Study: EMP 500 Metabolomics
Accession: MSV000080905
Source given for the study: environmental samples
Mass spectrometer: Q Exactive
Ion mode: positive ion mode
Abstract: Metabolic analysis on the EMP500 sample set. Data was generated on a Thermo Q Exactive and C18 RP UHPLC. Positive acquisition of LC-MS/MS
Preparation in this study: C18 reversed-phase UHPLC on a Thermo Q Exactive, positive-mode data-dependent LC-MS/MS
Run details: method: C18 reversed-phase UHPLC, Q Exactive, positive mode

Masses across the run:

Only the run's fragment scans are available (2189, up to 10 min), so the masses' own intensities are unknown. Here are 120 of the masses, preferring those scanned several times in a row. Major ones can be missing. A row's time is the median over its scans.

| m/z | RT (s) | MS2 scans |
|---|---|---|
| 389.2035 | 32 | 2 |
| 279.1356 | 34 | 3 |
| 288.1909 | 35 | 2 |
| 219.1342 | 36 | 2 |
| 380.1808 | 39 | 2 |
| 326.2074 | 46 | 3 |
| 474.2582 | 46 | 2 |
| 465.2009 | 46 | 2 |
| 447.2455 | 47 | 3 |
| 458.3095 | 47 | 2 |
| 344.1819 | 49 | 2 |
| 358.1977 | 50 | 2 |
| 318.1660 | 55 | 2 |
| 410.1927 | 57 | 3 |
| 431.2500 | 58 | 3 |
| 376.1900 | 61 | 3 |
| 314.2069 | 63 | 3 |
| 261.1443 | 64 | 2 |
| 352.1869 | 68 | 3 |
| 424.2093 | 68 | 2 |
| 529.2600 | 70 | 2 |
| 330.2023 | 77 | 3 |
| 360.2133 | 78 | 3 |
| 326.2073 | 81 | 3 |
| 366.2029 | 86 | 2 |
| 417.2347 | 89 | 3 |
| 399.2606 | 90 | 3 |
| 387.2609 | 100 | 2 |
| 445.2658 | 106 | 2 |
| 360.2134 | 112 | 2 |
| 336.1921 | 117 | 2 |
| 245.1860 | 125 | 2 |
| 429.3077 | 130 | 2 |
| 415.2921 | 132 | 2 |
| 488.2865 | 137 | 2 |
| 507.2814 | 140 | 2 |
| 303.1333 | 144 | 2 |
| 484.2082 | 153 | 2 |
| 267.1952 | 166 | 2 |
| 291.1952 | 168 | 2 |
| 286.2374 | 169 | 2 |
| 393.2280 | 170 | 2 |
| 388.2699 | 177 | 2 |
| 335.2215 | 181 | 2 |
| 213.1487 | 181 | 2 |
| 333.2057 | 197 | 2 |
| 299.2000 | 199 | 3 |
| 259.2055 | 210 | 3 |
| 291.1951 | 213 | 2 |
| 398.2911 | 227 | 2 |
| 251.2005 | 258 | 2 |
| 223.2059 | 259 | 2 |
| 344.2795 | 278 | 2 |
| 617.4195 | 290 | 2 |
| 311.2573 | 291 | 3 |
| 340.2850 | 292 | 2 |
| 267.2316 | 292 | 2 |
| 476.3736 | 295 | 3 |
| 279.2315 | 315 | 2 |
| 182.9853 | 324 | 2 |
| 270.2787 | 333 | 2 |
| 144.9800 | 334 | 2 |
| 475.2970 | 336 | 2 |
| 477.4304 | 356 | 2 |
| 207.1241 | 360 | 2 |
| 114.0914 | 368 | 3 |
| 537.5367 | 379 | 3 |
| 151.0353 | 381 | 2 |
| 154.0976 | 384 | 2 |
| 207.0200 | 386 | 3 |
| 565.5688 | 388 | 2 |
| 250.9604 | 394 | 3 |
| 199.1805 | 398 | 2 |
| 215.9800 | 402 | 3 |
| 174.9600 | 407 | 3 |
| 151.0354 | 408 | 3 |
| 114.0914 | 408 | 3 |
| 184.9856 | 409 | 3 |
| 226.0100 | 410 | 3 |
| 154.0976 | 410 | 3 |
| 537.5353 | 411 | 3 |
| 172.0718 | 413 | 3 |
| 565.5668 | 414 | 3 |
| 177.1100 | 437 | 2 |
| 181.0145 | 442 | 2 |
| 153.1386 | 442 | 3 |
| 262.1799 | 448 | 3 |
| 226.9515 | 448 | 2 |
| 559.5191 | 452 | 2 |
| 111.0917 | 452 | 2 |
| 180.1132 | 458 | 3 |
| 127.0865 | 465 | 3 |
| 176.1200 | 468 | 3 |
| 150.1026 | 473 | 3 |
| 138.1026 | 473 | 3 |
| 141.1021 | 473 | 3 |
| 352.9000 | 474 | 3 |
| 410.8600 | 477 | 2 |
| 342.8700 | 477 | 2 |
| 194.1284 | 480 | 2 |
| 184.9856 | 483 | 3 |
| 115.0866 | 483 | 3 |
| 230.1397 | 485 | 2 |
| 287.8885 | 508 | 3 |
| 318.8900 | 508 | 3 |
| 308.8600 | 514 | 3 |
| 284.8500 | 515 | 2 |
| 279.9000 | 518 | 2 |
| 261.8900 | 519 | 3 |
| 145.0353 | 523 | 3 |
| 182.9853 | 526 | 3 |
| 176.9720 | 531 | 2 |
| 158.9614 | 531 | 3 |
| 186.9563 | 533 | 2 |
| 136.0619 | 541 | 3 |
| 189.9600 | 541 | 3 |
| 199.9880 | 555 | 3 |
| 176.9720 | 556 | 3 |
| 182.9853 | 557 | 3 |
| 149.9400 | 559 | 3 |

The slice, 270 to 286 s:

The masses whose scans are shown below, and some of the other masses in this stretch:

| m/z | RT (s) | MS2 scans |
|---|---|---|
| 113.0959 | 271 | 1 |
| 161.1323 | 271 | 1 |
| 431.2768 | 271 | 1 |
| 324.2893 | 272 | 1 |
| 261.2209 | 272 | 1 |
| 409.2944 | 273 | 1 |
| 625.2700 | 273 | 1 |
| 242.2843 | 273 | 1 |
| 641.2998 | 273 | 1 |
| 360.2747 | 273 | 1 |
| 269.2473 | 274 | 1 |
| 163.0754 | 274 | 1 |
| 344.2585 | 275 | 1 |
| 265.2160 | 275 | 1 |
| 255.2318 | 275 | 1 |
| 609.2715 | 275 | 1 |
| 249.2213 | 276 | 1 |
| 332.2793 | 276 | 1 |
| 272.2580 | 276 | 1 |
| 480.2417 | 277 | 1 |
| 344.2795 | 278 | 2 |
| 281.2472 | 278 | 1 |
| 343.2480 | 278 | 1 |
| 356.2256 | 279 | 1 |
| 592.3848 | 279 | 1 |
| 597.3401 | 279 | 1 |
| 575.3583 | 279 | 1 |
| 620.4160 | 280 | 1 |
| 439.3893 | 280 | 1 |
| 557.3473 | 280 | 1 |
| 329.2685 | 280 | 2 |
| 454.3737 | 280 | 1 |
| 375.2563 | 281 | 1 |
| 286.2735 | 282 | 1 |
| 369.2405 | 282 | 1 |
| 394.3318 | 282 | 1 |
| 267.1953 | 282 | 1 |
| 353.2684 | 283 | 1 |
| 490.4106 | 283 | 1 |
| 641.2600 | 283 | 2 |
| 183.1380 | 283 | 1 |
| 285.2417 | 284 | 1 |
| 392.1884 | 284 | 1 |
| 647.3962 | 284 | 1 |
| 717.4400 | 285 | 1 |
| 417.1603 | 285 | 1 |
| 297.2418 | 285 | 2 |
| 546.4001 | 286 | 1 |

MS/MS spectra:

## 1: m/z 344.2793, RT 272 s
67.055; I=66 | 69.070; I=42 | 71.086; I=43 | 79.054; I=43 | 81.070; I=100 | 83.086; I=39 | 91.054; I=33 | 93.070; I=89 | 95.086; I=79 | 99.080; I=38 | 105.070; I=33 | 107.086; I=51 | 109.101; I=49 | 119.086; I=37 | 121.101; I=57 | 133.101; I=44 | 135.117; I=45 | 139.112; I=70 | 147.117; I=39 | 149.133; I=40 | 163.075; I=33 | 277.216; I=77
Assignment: Likely formula C19H34O4 ([M+NH4]+, ion C19H38NO4+). Confidence 0.96. Class: Fatty Acyls.
Peak formulas, by exact mass:
67.055 C5H7+
69.070 C5H9+
71.086 C5H11+
79.054 C6H7+
81.070 C6H9+
83.086 C6H11+
91.054 C7H7+
93.070 C7H9+
95.086 C7H11+
99.080 C6H11O+
105.070 C8H9+
107.086 C8H11+
109.101 C8H13+
119.086 C9H11+
121.101 C9H13+
133.101 C10H13+
135.117 C10H15+
139.112 C9H15O+
147.117 C11H15+
149.133 C11H17+
163.075 C10H11O2+
277.216 C18H29O2+

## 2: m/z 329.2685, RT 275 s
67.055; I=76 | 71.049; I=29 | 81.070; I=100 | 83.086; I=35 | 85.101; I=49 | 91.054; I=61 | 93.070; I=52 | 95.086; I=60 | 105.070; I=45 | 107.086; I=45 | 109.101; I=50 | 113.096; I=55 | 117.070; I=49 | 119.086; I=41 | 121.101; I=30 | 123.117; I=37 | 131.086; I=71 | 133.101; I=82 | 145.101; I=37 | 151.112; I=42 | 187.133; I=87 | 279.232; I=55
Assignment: Likely formula C19H36O4 ([M+H]+, ion C19H37O4+). Confidence 0.80. Class: Fatty Acyls.
Peak formulas, by exact mass:
67.055 C5H7+
71.049 C4H7O+
81.070 C6H9+
83.086 C6H11+
85.101 C6H13+
91.054 C7H7+
93.070 C7H9+
95.086 C7H11+
105.070 C8H9+
107.086 C8H11+
109.101 C8H13+
113.096 C7H13O+
117.070 C9H9+
119.086 C9H11+
121.101 C9H13+
123.117 C9H15+
131.086 C10H11+
133.101 C10H13+
145.101 C11H13+
151.112 C10H15O+
187.133 C10H19O3+ (loss of C9H18O)
279.232 C18H31O2+

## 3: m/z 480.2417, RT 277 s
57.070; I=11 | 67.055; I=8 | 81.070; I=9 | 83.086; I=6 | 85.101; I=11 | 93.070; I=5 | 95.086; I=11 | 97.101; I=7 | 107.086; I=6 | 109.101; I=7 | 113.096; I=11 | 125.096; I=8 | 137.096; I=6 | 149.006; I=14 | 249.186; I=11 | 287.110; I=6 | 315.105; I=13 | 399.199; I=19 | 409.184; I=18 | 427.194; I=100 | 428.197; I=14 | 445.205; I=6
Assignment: Low-mass fragments fit 109.101 C8H13+, 107.086 C8H11+, 97.101 C7H13+, 95.086 C7H11+, 93.070 C7H9+, 85.101 C6H13+, 83.086 C6H11+, 81.070 C6H9+, 67.055 C5H7+, 57.070 C4H9+. Candidate ion formulas, none certain: C25H38NO6S+, score 0.29.

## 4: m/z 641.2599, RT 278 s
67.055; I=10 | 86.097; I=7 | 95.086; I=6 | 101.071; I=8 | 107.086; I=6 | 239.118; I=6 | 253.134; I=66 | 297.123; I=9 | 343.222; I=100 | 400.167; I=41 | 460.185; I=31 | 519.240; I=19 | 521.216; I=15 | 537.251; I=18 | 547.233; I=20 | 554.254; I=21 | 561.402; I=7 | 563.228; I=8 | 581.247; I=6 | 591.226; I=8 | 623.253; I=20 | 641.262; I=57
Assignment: Best ion formula, uncertain: C35H37N4O8+. Confidence 0.67.
Peak formulas, by exact mass:
67.055 C5H7+
86.097 C5H12N+
95.086 C7H11+
101.071 C4H9N2O+
107.086 C8H11+
239.118 C15H15N2O+
253.134 C16H17N2O+
297.123 C17H17N2O3+
400.167 C24H22N3O3+
563.228 C33H31N4O5+ (loss of C2H6O3)
591.226 C34H31N4O6+
623.253 C35H35N4O7+ (loss of H2O)
641.262 C35H37N4O8+ precursor

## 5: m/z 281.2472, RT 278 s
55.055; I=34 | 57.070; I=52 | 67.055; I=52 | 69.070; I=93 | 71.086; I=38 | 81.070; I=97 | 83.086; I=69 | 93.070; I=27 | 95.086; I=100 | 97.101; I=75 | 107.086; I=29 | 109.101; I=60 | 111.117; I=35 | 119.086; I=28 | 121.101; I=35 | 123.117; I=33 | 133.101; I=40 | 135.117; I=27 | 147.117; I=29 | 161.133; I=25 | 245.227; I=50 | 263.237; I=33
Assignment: Composition C18H33O2+; not identified further. Confidence 1.00. Class: Fatty Acyls.
Peak formulas, by exact mass:
55.055 C4H7+
57.070 C4H9+
67.055 C5H7+
69.070 C5H9+
71.086 C5H11+
81.070 C6H9+
83.086 C6H11+ (loss of C12H22O2)
93.070 C7H9+ (loss of C11H24O2)
95.086 C7H11+ (loss of C11H22O2)
97.101 C7H13+ (loss of C11H20O2)
107.086 C8H11+ (loss of C10H22O2)
109.101 C8H13+ (loss of C10H20O2)
111.117 C8H15+ (loss of C10H18O2)
119.086 C9H11+
121.101 C9H13+ (loss of C9H20O2)
123.117 C9H15+ (loss of C9H18O2)
133.101 C10H13+
135.117 C10H15+ (loss of C8H18O2)
147.117 C11H15+
245.227 C18H29+ (loss of 2 H2O)
263.237 C18H31O+ (loss of H2O)

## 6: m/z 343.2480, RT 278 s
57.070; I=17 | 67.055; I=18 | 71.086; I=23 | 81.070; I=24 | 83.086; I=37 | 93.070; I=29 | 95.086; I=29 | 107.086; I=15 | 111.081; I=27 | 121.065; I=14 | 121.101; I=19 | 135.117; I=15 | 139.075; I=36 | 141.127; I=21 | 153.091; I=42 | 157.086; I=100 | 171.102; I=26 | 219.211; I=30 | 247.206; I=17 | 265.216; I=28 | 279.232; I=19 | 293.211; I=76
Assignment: Best ion formula, uncertain: C19H35O5+. Confidence 0.61.
Peak formulas, by exact mass:
57.070 C4H9+
67.055 C5H7+
71.086 C5H11+
81.070 C6H9+
83.086 C6H11+
93.070 C7H9+
95.086 C7H11+
107.086 C8H11+
111.081 C7H11O+
121.065 C8H9O+
121.101 C9H13+
135.117 C10H15+
139.075 C8H11O2+
141.127 C9H17O+
153.091 C9H13O2+ (loss of C10H22O3)
157.086 C8H13O3+ (loss of C11H22O2)
171.102 C9H15O3+ (loss of C10H20O2)
219.211 C16H27+ (loss of C3H8O5)
247.206 C17H27O+
265.216 C17H29O2+ (loss of C2H6O3)
279.232 C18H31O2+ (loss of CH2O2 + H2O)
293.211 C18H29O3+

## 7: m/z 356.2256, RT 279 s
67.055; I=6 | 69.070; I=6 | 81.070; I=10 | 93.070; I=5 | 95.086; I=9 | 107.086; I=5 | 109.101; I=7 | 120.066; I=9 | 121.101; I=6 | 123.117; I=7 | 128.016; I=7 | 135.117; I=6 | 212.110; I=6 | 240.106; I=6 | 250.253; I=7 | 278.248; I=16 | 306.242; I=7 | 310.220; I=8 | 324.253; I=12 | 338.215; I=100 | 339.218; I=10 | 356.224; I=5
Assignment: Likely formula C19H33NO3S ([M+H]+, ion C19H34NO3S+). Confidence 0.88.
Peak formulas, by exact mass:
67.055 C5H7+
69.070 C5H9+
81.070 C6H9+
93.070 C7H9+
95.086 C7H11+
107.086 C8H11+
109.101 C8H13+
120.066 C4H10NO3+
121.101 C9H13+
123.117 C9H15+
128.016 C5H6NOS+
135.117 C10H15+
212.110 C11H18NOS+ (loss of C8H16O2)
240.106 C12H18NO2S+ (loss of C7H16O)
250.253 C17H32N+ (loss of C2H2O3S)
278.248 C18H32NO+ (loss of CH2O2S)
306.242 C19H32NO2+ (loss of H2OS)
310.220 C18H32NOS+ (loss of CH2O2)
324.253 C19H34NO3+ (loss of S)
338.215 C19H32NO2S+ (loss of H2O)
356.224 C19H34NO3S+ precursor

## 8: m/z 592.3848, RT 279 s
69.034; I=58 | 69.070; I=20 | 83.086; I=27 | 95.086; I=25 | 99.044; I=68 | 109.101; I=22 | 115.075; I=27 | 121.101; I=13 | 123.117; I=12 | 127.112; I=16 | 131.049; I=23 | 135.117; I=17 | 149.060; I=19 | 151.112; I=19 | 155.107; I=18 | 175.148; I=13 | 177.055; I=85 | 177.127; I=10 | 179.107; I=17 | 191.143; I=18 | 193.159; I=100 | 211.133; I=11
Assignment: Low-mass fragments fit 135.117 C10H15+, 123.117 C9H15+, 121.101 C9H13+, 109.101 C8H13+, 95.086 C7H11+, 83.086 C6H11+, 69.070 C5H9+, 69.034 C4H5O+. Candidate ion formulas, none certain: C33H54NO8+, score 0.44.

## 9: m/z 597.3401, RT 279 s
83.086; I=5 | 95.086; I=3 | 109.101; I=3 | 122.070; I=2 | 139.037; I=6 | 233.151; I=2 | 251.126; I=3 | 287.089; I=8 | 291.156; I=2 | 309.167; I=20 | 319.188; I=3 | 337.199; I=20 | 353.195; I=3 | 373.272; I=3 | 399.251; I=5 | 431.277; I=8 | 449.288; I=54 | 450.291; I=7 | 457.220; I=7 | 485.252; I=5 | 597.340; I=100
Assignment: Best ion formula, uncertain: C33H50NaO8+. Confidence 0.59.
Peak formulas, by exact mass:
83.086 C6H11+
95.086 C7H11+
109.101 C8H13+
139.037 C5H8NaO3+
233.151 C13H22NaO2+
251.126 C12H20NaO4+
287.089 C14H16NaO5+
291.156 C15H24NaO4+
309.167 C15H26NaO5+
319.188 C17H28NaO4+
337.199 C17H30NaO5+
373.272 C22H38NaO3+
431.277 C24H40NaO5+ (loss of C9H10O3)
597.340 C33H50NaO8+ precursor

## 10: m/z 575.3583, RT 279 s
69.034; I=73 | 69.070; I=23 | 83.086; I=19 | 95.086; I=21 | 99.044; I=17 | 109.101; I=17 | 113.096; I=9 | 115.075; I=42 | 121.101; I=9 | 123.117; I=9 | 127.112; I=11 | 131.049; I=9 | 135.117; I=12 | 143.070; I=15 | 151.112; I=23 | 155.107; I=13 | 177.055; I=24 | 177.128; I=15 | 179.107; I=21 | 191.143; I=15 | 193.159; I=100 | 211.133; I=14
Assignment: Low-mass fragments fit 135.117 C10H15+, 123.117 C9H15+, 121.101 C9H13+, 109.101 C8H13+, 95.086 C7H11+, 83.086 C6H11+, 69.070 C5H9+, 69.034 C4H5O+. Candidate ion formulas, none certain: C33H51O8+, score 0.34.

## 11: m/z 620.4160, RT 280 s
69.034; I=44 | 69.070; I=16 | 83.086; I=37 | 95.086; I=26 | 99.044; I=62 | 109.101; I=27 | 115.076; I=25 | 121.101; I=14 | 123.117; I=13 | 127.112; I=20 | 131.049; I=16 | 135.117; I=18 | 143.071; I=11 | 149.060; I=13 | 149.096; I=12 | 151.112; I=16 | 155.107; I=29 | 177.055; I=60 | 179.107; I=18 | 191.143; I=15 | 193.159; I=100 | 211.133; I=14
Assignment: Low-mass fragments fit 135.117 C10H15+, 123.117 C9H15+, 121.101 C9H13+, 109.101 C8H13+, 95.086 C7H11+, 83.086 C6H11+, 69.070 C5H9+, 69.034 C4H5O+. Candidate ion formulas, none certain: C35H58NO8+, score 0.38.

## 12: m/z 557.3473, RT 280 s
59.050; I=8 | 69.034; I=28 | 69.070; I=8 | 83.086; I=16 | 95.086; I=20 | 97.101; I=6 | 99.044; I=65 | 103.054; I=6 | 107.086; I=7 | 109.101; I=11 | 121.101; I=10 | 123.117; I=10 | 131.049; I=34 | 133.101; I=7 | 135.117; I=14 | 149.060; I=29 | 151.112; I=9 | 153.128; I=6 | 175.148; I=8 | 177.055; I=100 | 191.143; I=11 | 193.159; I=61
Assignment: Low-mass fragments fit 135.117 C10H15+, 133.101 C10H13+, 123.117 C9H15+, 121.101 C9H13+, 109.101 C8H13+, 107.086 C8H11+, 103.054 C8H7+, 97.101 C7H13+, 95.086 C7H11+, 83.086 C6H11+, 69.070 C5H9+, 69.034 C4H5O+, 59.050 C3H7O+. Candidate ion formulas, none certain: C33H49O7+, score 0.42.

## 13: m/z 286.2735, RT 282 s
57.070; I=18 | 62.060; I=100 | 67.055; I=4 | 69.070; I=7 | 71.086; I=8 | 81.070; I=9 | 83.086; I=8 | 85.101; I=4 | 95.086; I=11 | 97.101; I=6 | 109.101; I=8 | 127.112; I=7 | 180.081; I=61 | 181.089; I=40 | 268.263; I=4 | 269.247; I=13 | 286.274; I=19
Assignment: [M+H]+ of NAE 15:0, C17H35NO2 (rule-based lipid annotation).
Peak formulas, by exact mass:
57.070 C4H9+
62.060 C2H8NO+
67.055 C5H7+
69.070 C5H9+
71.086 C5H11+
81.070 C6H9+
83.086 C6H11+
85.101 C6H13+
95.086 C7H11+
97.101 C7H13+ (loss of C10H23NO2)
109.101 C8H13+
127.112 C8H15O+ (loss of C9H21NO)
268.263 C17H34NO+ (loss of H2O)
269.247 C17H33O2+ (loss of NH3)
286.274 C17H36NO2+ precursor

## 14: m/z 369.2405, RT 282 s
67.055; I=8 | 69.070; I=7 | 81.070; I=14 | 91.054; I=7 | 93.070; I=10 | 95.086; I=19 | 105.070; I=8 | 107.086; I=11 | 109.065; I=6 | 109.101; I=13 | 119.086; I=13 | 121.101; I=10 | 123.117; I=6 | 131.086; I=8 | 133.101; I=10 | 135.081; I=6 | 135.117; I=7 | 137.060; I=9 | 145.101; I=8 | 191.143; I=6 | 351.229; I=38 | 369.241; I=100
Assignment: Likely formula C22H34O3 ([M+Na]+, ion C22H34NaO3+). Confidence 0.88.
Peak formulas, by exact mass:
67.055 C5H7+
69.070 C5H9+
81.070 C6H9+
91.054 C7H7+
93.070 C7H9+
95.086 C7H11+
105.070 C8H9+
107.086 C8H11+
109.065 C7H9O+
109.101 C8H13+
119.086 C9H11+
121.101 C9H13+
123.117 C9H15+
131.086 C10H11+
133.101 C10H13+
135.081 C9H11O+
135.117 C10H15+
137.060 C8H9O2+
145.101 C11H13+
191.143 C13H19O+ (loss of C9H15NaO2)
351.229 C22H32NaO2+ (loss of H2O)
369.241 C22H34NaO3+ precursor

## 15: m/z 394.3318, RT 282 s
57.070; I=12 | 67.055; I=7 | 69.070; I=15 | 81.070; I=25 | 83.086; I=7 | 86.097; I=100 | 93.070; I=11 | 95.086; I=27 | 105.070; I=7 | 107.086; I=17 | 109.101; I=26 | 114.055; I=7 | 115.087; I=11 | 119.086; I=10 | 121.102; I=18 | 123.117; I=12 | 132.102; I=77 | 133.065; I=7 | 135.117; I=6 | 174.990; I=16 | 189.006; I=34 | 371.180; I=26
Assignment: A weak lead: FA 18:2 amide of leucine, C24H43NO3, [M+H]+. Confidence 0.58.
Peak formulas, by exact mass:
57.070 C4H9+
67.055 C5H7+
69.070 C5H9+
81.070 C6H9+
83.086 C6H11+
86.097 C5H12N+
93.070 C7H9+
95.086 C7H11+
105.070 C8H9+
107.086 C8H11+
109.101 C8H13+
114.055 C5H8NO2+
119.086 C9H11+
121.102 C9H13+
123.117 C9H15+
132.102 C6H14NO2+
133.065 C9H9O+
135.117 C10H15+

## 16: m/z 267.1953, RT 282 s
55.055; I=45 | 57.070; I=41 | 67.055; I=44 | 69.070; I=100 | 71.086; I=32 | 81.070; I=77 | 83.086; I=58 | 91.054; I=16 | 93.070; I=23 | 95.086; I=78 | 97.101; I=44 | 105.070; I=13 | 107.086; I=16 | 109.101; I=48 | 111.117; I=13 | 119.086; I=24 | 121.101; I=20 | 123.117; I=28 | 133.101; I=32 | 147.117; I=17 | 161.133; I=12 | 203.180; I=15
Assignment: Composition C16H27O3+; not identified further. Confidence 0.99.
Peak formulas, by exact mass:
55.055 C4H7+
57.070 C4H9+
67.055 C5H7+
69.070 C5H9+ (loss of C11H18O3)
71.086 C5H11+ (loss of C11H16O3)
81.070 C6H9+ (loss of C10H18O3)
83.086 C6H11+ (loss of C10H16O3)
91.054 C7H7+ (loss of C9H20O3)
93.070 C7H9+ (loss of C9H18O3)
95.086 C7H11+ (loss of C9H16O3)
97.101 C7H13+ (loss of C9H14O3)
105.070 C8H9+ (loss of C8H18O3)
107.086 C8H11+ (loss of C8H16O3)
109.101 C8H13+ (loss of C8H14O3)
111.117 C8H15+ (loss of C8H12O3)
119.086 C9H11+ (loss of C7H16O3)
121.101 C9H13+ (loss of C7H14O3)
123.117 C9H15+ (loss of C7H12O3)
133.101 C10H13+ (loss of C6H14O3)
147.117 C11H15+ (loss of C5H12O3)
161.133 C12H17+ (loss of C4H10O3)
203.180 C15H23+ (loss of CH2O2 + H2O)

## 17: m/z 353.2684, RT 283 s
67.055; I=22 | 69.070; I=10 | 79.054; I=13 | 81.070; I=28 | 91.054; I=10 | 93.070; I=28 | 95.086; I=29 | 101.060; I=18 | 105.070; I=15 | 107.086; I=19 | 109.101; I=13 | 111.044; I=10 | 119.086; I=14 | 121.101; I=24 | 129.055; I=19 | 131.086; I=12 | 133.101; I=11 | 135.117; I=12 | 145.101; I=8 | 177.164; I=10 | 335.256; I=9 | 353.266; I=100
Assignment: Tentative: MG 18:3 (C21H36O4, [M+H]+). Class: monoacylglycerol.
Peak formulas, by exact mass:
67.055 C5H7+
69.070 C5H9+
79.054 C6H7+
81.070 C6H9+
91.054 C7H7+
93.070 C7H9+
95.086 C7H11+
105.070 C8H9+
107.086 C8H11+
109.101 C8H13+
119.086 C9H11+
121.101 C9H13+
131.086 C10H11+
133.101 C10H13+
135.117 C10H15+
145.101 C11H13+
177.164 C13H21+ (loss of C8H16O4)
353.266 C21H37O4+ precursor

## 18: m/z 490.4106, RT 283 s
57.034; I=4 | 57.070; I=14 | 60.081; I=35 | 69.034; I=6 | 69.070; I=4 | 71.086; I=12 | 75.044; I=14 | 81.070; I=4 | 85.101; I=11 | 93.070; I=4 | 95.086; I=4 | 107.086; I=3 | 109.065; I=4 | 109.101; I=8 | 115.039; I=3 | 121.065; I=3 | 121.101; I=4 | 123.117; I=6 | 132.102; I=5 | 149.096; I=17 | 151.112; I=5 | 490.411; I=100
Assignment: Candidate ion formulas, none certain: C27H56NO6+, score 0.77. If C27H56NO6+: peaks explained: 151.112 C10H15O+, 149.096 C10H13O+, 123.117 C9H15+, 121.101 C9H13+, 121.065 C8H9O+, 115.039 C5H7O3+, 109.101 C8H13+, 109.065 C7H9O+, 107.086 C8H11+, 95.086 C7H11+, 93.070 C7H9+, 85.101 C6H13+, 81.070 C6H9+, 75.044 C3H7O2+, 71.086 C5H11+, 69.070 C5H9+, 69.034 C4H5O+, 57.070 C4H9+, 57.034 C3H5O+.

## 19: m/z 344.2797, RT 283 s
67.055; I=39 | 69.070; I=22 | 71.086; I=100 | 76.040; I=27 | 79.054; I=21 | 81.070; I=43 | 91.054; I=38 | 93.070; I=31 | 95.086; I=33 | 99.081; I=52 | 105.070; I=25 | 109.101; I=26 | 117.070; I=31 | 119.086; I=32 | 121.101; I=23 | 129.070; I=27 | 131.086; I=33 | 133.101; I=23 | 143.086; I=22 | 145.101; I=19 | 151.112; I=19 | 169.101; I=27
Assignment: Best ion formula, uncertain: C19H38NO4+. Confidence 0.64.
Peak formulas, by exact mass:
67.055 C5H7+
69.070 C5H9+
71.086 C5H11+
76.040 C2H6NO2+
79.054 C6H7+
81.070 C6H9+
91.054 C7H7+
93.070 C7H9+
95.086 C7H11+
99.081 C6H11O+
105.070 C8H9+
109.101 C8H13+
117.070 C9H9+
119.086 C9H11+
121.101 C9H13+
129.070 C10H9+
131.086 C10H11+
133.101 C10H13+
143.086 C11H11+
145.101 C11H13+
151.112 C10H15O+
169.101 C13H13+

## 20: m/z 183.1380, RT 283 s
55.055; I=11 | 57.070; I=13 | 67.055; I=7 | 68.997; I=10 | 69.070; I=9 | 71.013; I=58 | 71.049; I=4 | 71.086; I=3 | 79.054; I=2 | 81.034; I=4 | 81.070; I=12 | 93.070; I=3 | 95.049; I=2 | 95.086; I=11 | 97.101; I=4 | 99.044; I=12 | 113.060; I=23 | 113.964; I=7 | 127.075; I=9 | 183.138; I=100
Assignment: Likely formula C11H18O2 ([M+H]+, ion C11H19O2+). Confidence 0.96.
Peak formulas, by exact mass:
55.055 C4H7+ (loss of C7H12O2)
57.070 C4H9+ (loss of C7H10O2)
67.055 C5H7+ (loss of C6H12O2)
68.997 C3HO2+ (loss of C8H18)
69.070 C5H9+ (loss of C6H10O2)
71.013 C3H3O2+ (loss of C8H16)
71.049 C4H7O+ (loss of C7H12O)
71.086 C5H11+ (loss of C6H8O2)
79.054 C6H7+ (loss of C5H12O2)
81.034 C5H5O+ (loss of C6H14O)
81.070 C6H9+ (loss of C5H10O2)
93.070 C7H9+ (loss of C4H10O2)
95.049 C6H7O+ (loss of C5H12O)
95.086 C7H11+ (loss of C4H8O2)
97.101 C7H13+ (loss of C4H6O2)
99.044 C5H7O2+ (loss of C6H12)
113.060 C6H9O2+ (loss of C5H10)
127.075 C7H11O2+ (loss of C4H8)
183.138 C11H19O2+ precursor
Structure candidates for C11H18O2 [M+H]+, most likely first:
0.18 2-hexyl-2,3-dihydropyran-4-one, CCCCCCC1CC(=O)C=CO1
0.04 4-hexyl-3-hydroxycyclopent-2-en-1-one, CCCCCCC1CC(=O)C=C1O
0.04 3-methyl-2-pentyl-2,3-dihydropyran-4-one, CCCCCC1OC=CC(=O)C1C
0.04 2-methyl-2-pentyl-3H-pyran-4-one, CCCCCC1(C)CC(=O)C=CO1
0.70 not listed

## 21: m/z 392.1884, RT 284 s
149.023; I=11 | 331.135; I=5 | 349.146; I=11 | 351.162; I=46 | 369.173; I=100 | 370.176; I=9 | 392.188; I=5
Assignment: Best ion formula, uncertain: C21H30NO4S+. This spectrum alone may not be enough to confirm it. Some main peaks are unassigned, so the spectrum may be mixed.

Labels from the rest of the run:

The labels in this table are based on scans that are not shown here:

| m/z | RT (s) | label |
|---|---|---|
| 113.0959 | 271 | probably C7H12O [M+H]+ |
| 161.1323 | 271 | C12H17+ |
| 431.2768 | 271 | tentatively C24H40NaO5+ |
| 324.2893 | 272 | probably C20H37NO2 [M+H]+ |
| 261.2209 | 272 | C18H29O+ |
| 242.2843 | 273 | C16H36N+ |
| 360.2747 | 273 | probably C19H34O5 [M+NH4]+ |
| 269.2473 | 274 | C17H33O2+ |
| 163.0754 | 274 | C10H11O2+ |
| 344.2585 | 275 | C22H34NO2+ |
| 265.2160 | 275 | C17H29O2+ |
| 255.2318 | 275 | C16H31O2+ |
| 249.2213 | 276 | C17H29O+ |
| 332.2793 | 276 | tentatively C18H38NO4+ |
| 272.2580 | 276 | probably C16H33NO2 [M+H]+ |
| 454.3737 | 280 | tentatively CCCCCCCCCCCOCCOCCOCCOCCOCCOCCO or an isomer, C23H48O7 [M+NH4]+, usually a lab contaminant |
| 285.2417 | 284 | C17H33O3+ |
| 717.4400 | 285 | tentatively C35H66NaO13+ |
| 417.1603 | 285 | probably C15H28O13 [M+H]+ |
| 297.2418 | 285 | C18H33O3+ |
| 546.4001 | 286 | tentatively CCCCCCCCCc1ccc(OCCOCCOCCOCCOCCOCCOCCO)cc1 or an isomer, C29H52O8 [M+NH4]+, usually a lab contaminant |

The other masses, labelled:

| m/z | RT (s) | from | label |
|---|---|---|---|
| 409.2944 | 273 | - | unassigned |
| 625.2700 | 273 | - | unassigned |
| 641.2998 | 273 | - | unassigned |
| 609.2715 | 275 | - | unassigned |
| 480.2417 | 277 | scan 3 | unassigned |
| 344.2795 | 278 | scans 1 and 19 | probably C19H34O4 [M+NH4]+ |
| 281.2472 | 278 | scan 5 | C18H33O2+ |
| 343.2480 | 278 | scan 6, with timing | probably [M+H]+ of the molecule that gives 360.2747 (C19H34O5) |
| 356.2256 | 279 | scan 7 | probably C19H33NO3S [M+H]+ |
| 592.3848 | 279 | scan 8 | unassigned |
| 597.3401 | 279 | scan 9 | tentatively C33H50NaO8+ |
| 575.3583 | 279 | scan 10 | unassigned |
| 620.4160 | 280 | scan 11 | unassigned |
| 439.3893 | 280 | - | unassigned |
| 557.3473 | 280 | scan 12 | unassigned |
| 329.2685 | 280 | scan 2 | probably C19H36O4 [M+H]+ |
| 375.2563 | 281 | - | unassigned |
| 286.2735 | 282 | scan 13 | NAE 15:0, C17H35NO2 [M+H]+ |
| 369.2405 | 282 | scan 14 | probably C22H34O3 [M+Na]+ |
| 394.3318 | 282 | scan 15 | tentatively FA 18:2 amide of leucine, C24H43NO3 [M+H]+ |
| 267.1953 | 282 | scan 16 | C16H27O3+ |
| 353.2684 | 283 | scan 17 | tentatively MG 18:3 or an isomer, C21H36O4 [M+H]+ |
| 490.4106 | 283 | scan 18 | unassigned |
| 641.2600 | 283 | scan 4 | tentatively C35H37N4O8+ |
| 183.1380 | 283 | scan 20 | probably C11H18O2 [M+H]+ |
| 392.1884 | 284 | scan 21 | tentatively C21H30NO4S+ (the spectrum may be mixed) |
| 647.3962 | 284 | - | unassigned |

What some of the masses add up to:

- At 273 s, 2 masses probably come from one molecule, C19H34O5: 360.2747 [M+NH4]+ and 343.2480 [M+H]+.